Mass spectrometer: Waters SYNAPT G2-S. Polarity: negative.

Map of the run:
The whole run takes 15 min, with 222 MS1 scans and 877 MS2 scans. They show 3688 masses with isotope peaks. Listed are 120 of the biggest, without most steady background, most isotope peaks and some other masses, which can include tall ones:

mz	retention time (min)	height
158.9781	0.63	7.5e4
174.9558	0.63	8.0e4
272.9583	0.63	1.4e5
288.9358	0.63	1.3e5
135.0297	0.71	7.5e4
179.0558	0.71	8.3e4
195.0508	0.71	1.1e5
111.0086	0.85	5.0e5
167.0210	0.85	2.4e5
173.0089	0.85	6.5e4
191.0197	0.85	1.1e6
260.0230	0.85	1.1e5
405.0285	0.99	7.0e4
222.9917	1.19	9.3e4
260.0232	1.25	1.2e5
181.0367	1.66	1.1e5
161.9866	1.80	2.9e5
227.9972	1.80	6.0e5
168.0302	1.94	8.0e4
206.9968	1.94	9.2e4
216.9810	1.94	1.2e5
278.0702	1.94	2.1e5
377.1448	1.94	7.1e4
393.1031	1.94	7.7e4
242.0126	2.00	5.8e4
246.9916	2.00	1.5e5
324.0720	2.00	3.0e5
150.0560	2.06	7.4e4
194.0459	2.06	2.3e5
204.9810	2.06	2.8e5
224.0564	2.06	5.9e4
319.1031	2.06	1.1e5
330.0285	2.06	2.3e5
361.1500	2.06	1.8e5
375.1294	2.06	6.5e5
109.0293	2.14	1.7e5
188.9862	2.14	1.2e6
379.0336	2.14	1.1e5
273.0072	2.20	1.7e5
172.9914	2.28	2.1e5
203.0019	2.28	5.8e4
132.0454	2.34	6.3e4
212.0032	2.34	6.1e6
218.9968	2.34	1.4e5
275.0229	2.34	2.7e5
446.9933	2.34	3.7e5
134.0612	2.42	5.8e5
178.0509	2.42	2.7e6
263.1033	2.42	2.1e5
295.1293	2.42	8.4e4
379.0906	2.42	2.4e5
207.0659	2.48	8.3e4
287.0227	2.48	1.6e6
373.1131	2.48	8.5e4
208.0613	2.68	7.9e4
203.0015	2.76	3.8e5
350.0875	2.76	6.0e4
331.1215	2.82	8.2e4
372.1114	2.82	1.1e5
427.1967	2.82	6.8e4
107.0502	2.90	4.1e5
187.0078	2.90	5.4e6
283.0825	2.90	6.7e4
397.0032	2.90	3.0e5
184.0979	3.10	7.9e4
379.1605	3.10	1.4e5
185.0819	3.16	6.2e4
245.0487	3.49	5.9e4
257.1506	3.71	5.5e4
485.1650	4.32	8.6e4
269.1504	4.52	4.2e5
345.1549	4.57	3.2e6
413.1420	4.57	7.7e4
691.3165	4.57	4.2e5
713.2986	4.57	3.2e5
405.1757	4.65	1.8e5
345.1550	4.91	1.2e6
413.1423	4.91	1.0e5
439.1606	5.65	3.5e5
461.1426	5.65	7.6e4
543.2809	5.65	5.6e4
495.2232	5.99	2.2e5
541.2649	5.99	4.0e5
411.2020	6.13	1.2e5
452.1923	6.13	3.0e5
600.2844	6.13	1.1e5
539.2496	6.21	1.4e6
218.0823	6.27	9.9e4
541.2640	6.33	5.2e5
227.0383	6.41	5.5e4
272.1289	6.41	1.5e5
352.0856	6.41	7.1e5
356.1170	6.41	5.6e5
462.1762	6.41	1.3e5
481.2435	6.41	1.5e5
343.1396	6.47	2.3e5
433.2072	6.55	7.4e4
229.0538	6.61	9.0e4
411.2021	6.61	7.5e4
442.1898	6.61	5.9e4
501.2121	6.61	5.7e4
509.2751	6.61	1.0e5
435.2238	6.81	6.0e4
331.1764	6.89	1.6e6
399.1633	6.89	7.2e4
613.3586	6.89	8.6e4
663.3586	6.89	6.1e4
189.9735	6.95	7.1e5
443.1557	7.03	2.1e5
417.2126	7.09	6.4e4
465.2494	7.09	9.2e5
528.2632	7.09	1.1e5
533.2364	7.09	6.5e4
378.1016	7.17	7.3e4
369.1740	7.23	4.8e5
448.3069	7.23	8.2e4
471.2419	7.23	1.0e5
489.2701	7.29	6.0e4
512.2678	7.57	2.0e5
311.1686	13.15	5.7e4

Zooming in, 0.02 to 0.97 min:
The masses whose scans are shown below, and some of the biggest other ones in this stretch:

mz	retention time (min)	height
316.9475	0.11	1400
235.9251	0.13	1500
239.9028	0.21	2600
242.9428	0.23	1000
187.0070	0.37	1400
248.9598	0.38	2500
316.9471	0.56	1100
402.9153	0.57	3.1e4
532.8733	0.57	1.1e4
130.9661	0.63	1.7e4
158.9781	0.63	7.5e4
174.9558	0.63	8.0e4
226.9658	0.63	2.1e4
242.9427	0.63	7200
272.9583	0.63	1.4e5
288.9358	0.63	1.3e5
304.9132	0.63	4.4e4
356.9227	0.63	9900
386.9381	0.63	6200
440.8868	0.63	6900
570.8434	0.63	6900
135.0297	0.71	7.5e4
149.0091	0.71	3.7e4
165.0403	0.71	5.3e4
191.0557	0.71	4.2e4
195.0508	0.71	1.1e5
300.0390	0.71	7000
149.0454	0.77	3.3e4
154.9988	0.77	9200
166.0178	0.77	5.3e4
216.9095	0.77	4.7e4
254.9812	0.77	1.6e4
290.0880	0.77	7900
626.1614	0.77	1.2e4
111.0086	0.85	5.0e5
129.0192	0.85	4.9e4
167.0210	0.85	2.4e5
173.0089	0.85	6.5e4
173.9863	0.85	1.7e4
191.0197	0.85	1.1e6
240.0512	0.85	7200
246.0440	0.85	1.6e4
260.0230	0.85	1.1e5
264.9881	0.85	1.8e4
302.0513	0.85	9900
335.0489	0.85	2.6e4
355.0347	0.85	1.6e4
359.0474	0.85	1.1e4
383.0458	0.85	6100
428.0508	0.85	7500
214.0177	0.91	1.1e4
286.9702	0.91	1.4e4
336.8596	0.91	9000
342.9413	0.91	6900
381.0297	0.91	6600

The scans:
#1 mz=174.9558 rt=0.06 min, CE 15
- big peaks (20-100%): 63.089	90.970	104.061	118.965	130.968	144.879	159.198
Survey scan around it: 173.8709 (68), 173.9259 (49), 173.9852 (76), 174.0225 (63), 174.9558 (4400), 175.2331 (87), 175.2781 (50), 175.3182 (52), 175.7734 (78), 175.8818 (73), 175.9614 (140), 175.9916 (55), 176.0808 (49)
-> Tentative composition CH5O6P2-. Much of the strong signal is not assigned to this ion.

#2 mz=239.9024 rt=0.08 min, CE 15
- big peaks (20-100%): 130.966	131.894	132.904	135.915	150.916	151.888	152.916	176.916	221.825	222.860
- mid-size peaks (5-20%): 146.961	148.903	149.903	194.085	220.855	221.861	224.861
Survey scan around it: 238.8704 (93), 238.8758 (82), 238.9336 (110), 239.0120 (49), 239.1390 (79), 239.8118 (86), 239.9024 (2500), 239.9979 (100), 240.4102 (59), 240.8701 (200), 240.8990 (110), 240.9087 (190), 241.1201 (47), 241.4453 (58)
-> Likely inorganic or metal-containing ion. This scan alone may not settle the call. Confidence 0.78.

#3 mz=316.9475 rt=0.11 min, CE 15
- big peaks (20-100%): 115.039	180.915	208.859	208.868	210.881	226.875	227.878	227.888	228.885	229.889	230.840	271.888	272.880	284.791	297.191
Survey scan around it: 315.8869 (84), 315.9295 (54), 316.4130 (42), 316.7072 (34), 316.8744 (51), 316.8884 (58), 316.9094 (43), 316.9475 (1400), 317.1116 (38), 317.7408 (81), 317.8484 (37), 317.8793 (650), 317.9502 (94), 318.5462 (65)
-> Likely inorganic or metal-containing ion. This scan alone may not settle the call. Confidence 0.78.

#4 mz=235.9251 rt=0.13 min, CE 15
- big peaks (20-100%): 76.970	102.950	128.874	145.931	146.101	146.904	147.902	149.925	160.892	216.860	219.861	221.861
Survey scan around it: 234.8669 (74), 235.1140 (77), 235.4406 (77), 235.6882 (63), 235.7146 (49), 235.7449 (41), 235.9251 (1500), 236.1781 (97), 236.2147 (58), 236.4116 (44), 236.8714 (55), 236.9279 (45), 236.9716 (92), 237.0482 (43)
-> Likely inorganic or metal-containing ion. This scan alone may not settle the call. Confidence 0.78.

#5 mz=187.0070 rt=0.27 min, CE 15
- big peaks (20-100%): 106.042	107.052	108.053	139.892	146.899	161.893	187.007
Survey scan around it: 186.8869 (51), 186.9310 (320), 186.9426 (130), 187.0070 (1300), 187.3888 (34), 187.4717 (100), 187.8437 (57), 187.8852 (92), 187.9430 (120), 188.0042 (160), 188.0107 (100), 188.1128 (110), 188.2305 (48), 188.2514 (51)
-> Composition C7H7O4S-; not identified further. This scan alone may not settle the call. Much of the strong signal is not assigned to this ion.

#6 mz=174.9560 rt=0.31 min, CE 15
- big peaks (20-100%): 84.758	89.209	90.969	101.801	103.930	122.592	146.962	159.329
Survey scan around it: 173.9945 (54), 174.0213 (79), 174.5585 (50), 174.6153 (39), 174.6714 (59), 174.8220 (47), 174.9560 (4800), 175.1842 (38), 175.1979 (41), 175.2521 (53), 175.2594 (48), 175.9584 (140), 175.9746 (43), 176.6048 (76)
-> Likely inorganic or metal-containing ion. This scan alone may not settle the call. Confidence 0.78.

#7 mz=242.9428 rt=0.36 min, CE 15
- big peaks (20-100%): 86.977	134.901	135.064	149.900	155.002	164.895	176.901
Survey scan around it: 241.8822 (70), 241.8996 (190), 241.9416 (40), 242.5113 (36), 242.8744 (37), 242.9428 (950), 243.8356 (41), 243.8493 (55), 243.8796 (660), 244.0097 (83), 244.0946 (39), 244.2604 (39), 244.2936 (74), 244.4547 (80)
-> Likely inorganic or metal-containing ion. This scan alone may not settle the call. Confidence 0.78.

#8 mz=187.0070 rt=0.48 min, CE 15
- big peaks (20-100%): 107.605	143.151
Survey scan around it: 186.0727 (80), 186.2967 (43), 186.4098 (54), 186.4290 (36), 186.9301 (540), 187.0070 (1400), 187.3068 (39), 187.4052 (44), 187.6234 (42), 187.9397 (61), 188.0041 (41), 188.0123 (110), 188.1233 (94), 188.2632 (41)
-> Tentative composition C7H7O4S-. This scan alone may not settle the call. Much of the strong signal is not assigned to this ion.

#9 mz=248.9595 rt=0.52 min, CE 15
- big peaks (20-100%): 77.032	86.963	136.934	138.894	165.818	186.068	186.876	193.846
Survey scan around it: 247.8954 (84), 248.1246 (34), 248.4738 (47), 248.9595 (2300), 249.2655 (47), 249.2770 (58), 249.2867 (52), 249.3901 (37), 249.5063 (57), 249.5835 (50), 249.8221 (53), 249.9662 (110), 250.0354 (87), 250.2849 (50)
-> Likely inorganic or metal-containing ion. This scan alone may not settle the call. Confidence 0.78.

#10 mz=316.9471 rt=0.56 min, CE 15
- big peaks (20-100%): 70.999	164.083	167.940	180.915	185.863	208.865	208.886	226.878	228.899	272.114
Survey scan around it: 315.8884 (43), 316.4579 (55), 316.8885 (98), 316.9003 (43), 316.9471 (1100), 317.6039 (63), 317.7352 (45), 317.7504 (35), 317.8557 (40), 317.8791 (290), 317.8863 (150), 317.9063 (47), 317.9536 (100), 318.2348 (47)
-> Likely inorganic or metal-containing ion. This scan alone may not settle the call. Confidence 0.78.

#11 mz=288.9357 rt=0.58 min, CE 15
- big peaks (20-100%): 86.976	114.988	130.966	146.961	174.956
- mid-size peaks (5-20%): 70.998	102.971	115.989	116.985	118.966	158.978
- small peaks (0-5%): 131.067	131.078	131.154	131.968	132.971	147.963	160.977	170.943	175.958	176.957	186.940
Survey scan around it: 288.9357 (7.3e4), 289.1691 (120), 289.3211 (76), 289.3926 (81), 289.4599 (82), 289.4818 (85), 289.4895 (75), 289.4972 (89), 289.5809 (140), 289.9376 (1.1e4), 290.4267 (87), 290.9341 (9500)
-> Likely inorganic or metal-containing ion. Confidence 0.80.

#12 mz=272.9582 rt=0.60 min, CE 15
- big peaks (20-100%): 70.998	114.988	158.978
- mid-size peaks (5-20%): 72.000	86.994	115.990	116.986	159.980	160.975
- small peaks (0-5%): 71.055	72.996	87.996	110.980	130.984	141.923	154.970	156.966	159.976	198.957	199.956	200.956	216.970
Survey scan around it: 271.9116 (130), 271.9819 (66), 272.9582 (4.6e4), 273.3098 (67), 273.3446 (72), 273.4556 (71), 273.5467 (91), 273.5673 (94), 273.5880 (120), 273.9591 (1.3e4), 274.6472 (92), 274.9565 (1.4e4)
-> Likely inorganic or metal-containing ion. This scan alone may not settle the call. Confidence 0.78.

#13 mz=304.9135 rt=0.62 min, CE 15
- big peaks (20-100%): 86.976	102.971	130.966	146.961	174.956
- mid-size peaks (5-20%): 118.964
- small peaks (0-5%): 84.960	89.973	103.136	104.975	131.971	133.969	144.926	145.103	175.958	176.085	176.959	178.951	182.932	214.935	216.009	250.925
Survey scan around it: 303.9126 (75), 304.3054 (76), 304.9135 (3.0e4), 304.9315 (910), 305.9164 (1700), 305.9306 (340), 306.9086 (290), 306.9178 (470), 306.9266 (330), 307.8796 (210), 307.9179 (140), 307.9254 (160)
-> Likely inorganic or metal-containing ion. Confidence 0.80.

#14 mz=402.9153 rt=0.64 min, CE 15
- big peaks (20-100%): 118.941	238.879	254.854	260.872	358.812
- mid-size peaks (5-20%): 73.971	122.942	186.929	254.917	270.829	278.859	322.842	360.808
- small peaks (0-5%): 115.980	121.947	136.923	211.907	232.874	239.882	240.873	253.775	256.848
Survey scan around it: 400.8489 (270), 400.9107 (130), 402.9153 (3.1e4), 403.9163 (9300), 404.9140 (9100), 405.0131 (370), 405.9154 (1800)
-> Likely inorganic or metal-containing ion. This scan alone may not settle the call. Confidence 0.78.

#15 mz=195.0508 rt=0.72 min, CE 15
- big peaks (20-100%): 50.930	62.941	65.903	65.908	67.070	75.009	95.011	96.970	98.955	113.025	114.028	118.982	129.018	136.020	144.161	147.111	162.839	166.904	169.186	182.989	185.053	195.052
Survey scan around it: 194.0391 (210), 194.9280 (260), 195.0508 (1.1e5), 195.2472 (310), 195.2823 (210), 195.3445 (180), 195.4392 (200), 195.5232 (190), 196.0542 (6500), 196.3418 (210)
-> Tentative composition C6H11O7-. This scan alone may not settle the call. Much of the strong signal is not assigned to this ion.

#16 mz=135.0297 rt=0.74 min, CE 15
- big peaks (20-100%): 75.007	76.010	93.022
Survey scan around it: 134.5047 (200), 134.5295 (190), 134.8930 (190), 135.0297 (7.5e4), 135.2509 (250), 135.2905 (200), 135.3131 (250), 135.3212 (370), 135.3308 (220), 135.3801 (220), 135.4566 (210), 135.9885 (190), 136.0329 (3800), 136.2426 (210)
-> Composition C4H7O5-; not identified further. This scan alone may not settle the call. Much of the strong signal is not assigned to this ion.

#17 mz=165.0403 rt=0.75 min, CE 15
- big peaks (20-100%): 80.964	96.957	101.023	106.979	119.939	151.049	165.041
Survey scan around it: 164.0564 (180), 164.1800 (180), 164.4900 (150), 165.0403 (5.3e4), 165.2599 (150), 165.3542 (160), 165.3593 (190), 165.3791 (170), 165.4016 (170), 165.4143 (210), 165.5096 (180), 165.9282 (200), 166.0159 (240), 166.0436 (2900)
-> Tentative composition C5H9O6-. Much of the strong signal is not assigned to this ion.

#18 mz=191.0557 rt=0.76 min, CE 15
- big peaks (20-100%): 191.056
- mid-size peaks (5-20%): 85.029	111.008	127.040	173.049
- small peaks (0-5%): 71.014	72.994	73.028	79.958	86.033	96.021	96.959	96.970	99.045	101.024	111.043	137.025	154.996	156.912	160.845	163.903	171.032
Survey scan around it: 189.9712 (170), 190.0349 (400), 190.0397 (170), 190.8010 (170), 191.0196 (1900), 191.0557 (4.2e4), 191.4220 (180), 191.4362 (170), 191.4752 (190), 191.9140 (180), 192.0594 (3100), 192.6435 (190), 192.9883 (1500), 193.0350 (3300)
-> Tentatively Quinic acid, O=C(O)C1(O)CC(O)C(O)C(O)C1 (C7H12O6, [M-H]-). Confidence 0.56.
Assigned peaks:
- m/z 71.014 C3H3O2-
- m/z 72.994 C2HO3-
- m/z 73.028 C3H5O2-
- m/z 85.029 C4H5O2-
- m/z 99.045 C5H7O2- (loss of C2H4O4)
- m/z 101.024 C4H5O3- (loss of C3H6O3)
- m/z 111.008 C5H3O3-
- m/z 127.040 C6H7O3- (loss of CH2O2 + H2O)
- m/z 137.025 C7H5O3- (loss of 3 H2O)
- m/z 191.056 C7H11O6- precursor
Possible structures for C7H12O6 [M-H]- (probability):
- 0.56 Quinic acid, O=C(O)C1(O)CC(O)C(O)C(O)C1
- 0.06 2,3,4,5,6-pentahydroxy-3-methylcyclohexan-1-one, CC1(O)C(O)C(=O)C(O)C(O)C1O
- 0.05 5-(hydroxymethyl)-6,8-dioxabicyclo[3.2.1]octane-2,3,4-triol, OCC12OCC(O1)C(O)C(O)C2O
- 0.33 not listed

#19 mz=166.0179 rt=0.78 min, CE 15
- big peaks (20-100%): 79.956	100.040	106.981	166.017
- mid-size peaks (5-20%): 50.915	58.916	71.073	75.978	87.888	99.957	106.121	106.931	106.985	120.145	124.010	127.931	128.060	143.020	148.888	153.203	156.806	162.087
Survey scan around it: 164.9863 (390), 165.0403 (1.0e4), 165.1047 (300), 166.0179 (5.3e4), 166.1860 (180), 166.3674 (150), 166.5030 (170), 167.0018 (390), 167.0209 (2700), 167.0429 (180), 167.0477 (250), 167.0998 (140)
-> Tentative composition C4H8NO4S-.

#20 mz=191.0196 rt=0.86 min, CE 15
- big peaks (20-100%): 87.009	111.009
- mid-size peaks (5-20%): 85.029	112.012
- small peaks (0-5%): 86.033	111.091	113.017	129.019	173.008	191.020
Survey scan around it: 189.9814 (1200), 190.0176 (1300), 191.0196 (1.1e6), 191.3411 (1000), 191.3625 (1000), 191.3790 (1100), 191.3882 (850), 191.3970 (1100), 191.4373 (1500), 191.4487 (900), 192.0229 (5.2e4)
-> Putatively Citric acid (C6H8O7, [M-H]-): OC(CC(=O)O)(CC(=O)O)C(=O)O.
Assigned peaks:
- m/z 85.029 C4H5O2-
- m/z 87.009 C3H3O3-
- m/z 111.009 C5H3O3- (loss of CH4O4)
- m/z 129.019 C5H5O4- (loss of CH2O3)
- m/z 173.008 C6H5O6- (loss of H2O)
- m/z 191.020 C6H7O7- precursor

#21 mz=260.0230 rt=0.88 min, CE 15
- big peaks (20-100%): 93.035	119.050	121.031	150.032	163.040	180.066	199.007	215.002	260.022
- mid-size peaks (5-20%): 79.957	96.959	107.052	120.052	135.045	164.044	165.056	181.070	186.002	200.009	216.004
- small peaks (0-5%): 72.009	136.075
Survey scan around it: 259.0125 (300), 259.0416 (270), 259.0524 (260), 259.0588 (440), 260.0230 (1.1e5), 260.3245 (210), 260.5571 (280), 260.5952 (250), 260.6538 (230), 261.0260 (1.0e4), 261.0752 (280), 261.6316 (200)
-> Likely tyrosine O-sulfate, NC(Cc1ccc(OS(=O)(=O)O)cc1)C(=O)O (C9H11NO6S, [M-H]-). Confidence 0.74.
Assigned peaks:
- m/z 72.009 C2H2NO2-
- m/z 93.035 C6H5O-
- m/z 96.959 HO4S- hydrogen sulfate
- m/z 119.050 C8H7O-
- m/z 121.031 C7H5O2-
- m/z 135.045 C8H7O2-
- m/z 163.040 C9H7O3- (loss of H3NO3S)
- m/z 165.056 C9H9O3- (loss of HNO3S)
- m/z 180.066 C9H10NO3- from *Oc1ccc(CC(N)C(=O)O)cc1
- m/z 199.007 C8H7O4S- (loss of CH3NO2)
- m/z 215.002 C8H7O5S- (loss of CH3NO)
- m/z 260.022 C9H10NO6S- precursor
Possible structures for C9H11NO6S [M-H]- (probability):
- 0.74 tyrosine O-sulfate, NC(Cc1ccc(OS(=O)(=O)O)cc1)C(=O)O
- 0.26 not listed

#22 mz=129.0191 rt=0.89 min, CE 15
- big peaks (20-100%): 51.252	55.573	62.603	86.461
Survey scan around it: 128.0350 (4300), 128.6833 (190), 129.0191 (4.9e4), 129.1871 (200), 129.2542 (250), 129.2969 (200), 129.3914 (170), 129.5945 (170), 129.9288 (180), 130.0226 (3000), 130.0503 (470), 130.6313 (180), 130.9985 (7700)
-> Composition C5H5O4-; not identified further. Another ion of the same compound would help confirm this. Much of the strong signal is not assigned to this ion.

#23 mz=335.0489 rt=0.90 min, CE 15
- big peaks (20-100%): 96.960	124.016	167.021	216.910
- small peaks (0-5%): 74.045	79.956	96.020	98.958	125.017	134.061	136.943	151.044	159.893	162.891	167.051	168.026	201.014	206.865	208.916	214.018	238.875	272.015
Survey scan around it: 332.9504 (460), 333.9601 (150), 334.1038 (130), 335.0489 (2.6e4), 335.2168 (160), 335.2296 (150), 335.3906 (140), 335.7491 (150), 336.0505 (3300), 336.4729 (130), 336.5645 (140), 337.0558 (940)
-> Tentative composition C10H7N8O6-. Another ion of the same compound would help confirm this. Confidence 0.89.
Assigned peaks:
- m/z 124.016 C4H2N3O2-
- m/z 167.021 C5H3N4O3-

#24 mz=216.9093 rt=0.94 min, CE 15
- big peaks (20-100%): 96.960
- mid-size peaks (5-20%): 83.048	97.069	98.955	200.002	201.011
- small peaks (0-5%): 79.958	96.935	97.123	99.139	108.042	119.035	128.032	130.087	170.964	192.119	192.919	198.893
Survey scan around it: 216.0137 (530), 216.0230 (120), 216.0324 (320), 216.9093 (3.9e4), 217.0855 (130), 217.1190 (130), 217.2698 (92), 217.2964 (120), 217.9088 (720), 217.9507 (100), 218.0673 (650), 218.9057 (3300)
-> Likely inorganic or metal-containing ion. This scan alone may not settle the call. Confidence 0.78.

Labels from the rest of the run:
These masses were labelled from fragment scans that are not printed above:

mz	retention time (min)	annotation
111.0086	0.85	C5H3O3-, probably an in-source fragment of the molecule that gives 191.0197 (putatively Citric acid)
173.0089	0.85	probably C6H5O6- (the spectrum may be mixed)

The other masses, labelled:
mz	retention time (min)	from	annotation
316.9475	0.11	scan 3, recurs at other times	probably an inorganic or metal-containing ion (perhaps background, or a peak's tail)
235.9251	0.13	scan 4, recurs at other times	probably an inorganic or metal-containing ion (perhaps background, or a peak's tail)
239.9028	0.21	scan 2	probably an inorganic or metal-containing ion
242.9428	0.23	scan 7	probably an inorganic or metal-containing ion
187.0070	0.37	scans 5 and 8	probably C7H7O4S- (the spectrum may be mixed)
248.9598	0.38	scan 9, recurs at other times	probably an inorganic or metal-containing ion (perhaps background, or a peak's tail)
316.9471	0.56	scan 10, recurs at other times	probably an inorganic or metal-containing ion (perhaps background, or a peak's tail)
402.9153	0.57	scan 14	probably an inorganic or metal-containing ion
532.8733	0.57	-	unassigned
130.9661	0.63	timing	probably an in-source fragment of the molecule that gives 174.9558 (tentatively CH5O6P2-)
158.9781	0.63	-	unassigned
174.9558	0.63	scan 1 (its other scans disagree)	tentatively CH5O6P2- (the spectrum may be mixed)
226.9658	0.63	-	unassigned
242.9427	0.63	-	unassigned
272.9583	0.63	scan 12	probably an inorganic or metal-containing ion
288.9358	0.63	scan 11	probably an inorganic or metal-containing ion
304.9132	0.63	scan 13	probably an inorganic or metal-containing ion
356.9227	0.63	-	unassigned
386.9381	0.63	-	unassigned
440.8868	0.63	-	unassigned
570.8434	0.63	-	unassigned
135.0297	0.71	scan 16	probably C4H7O5- (the spectrum may be mixed)
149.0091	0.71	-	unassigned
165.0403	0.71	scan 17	tentatively C5H9O6- (the spectrum may be mixed)
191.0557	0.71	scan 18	tentatively Quinic acid, C7H12O6 [M-H]-
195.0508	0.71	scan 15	tentatively C6H11O7- (the spectrum may be mixed)
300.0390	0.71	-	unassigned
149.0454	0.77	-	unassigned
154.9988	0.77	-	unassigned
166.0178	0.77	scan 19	tentatively C4H8NO4S-
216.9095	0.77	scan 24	probably an inorganic or metal-containing ion
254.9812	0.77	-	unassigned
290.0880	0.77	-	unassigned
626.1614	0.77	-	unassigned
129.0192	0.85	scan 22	probably C5H5O4- (the spectrum may be mixed)
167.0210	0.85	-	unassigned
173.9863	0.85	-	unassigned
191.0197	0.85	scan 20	putatively Citric acid, C6H8O7 [M-H]-
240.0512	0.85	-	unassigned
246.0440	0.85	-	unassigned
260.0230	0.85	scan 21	likely tyrosine O-sulfate, C9H11NO6S [M-H]-
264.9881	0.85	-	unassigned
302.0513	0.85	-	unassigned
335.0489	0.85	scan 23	tentatively C10H7N8O6-
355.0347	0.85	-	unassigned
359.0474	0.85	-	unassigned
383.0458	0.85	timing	probably [2M-H]- of the molecule that gives 191.0197 (putatively Citric acid)
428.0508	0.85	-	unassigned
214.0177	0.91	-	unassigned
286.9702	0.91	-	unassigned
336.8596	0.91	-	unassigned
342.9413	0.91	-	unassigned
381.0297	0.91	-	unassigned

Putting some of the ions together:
- At 0.85 min, 3 masses probably come from one molecule, putatively Citric acid (C6H8O7): 191.0197 [M-H]-, 383.0458 [2M-H]- and 111.0086 fragment.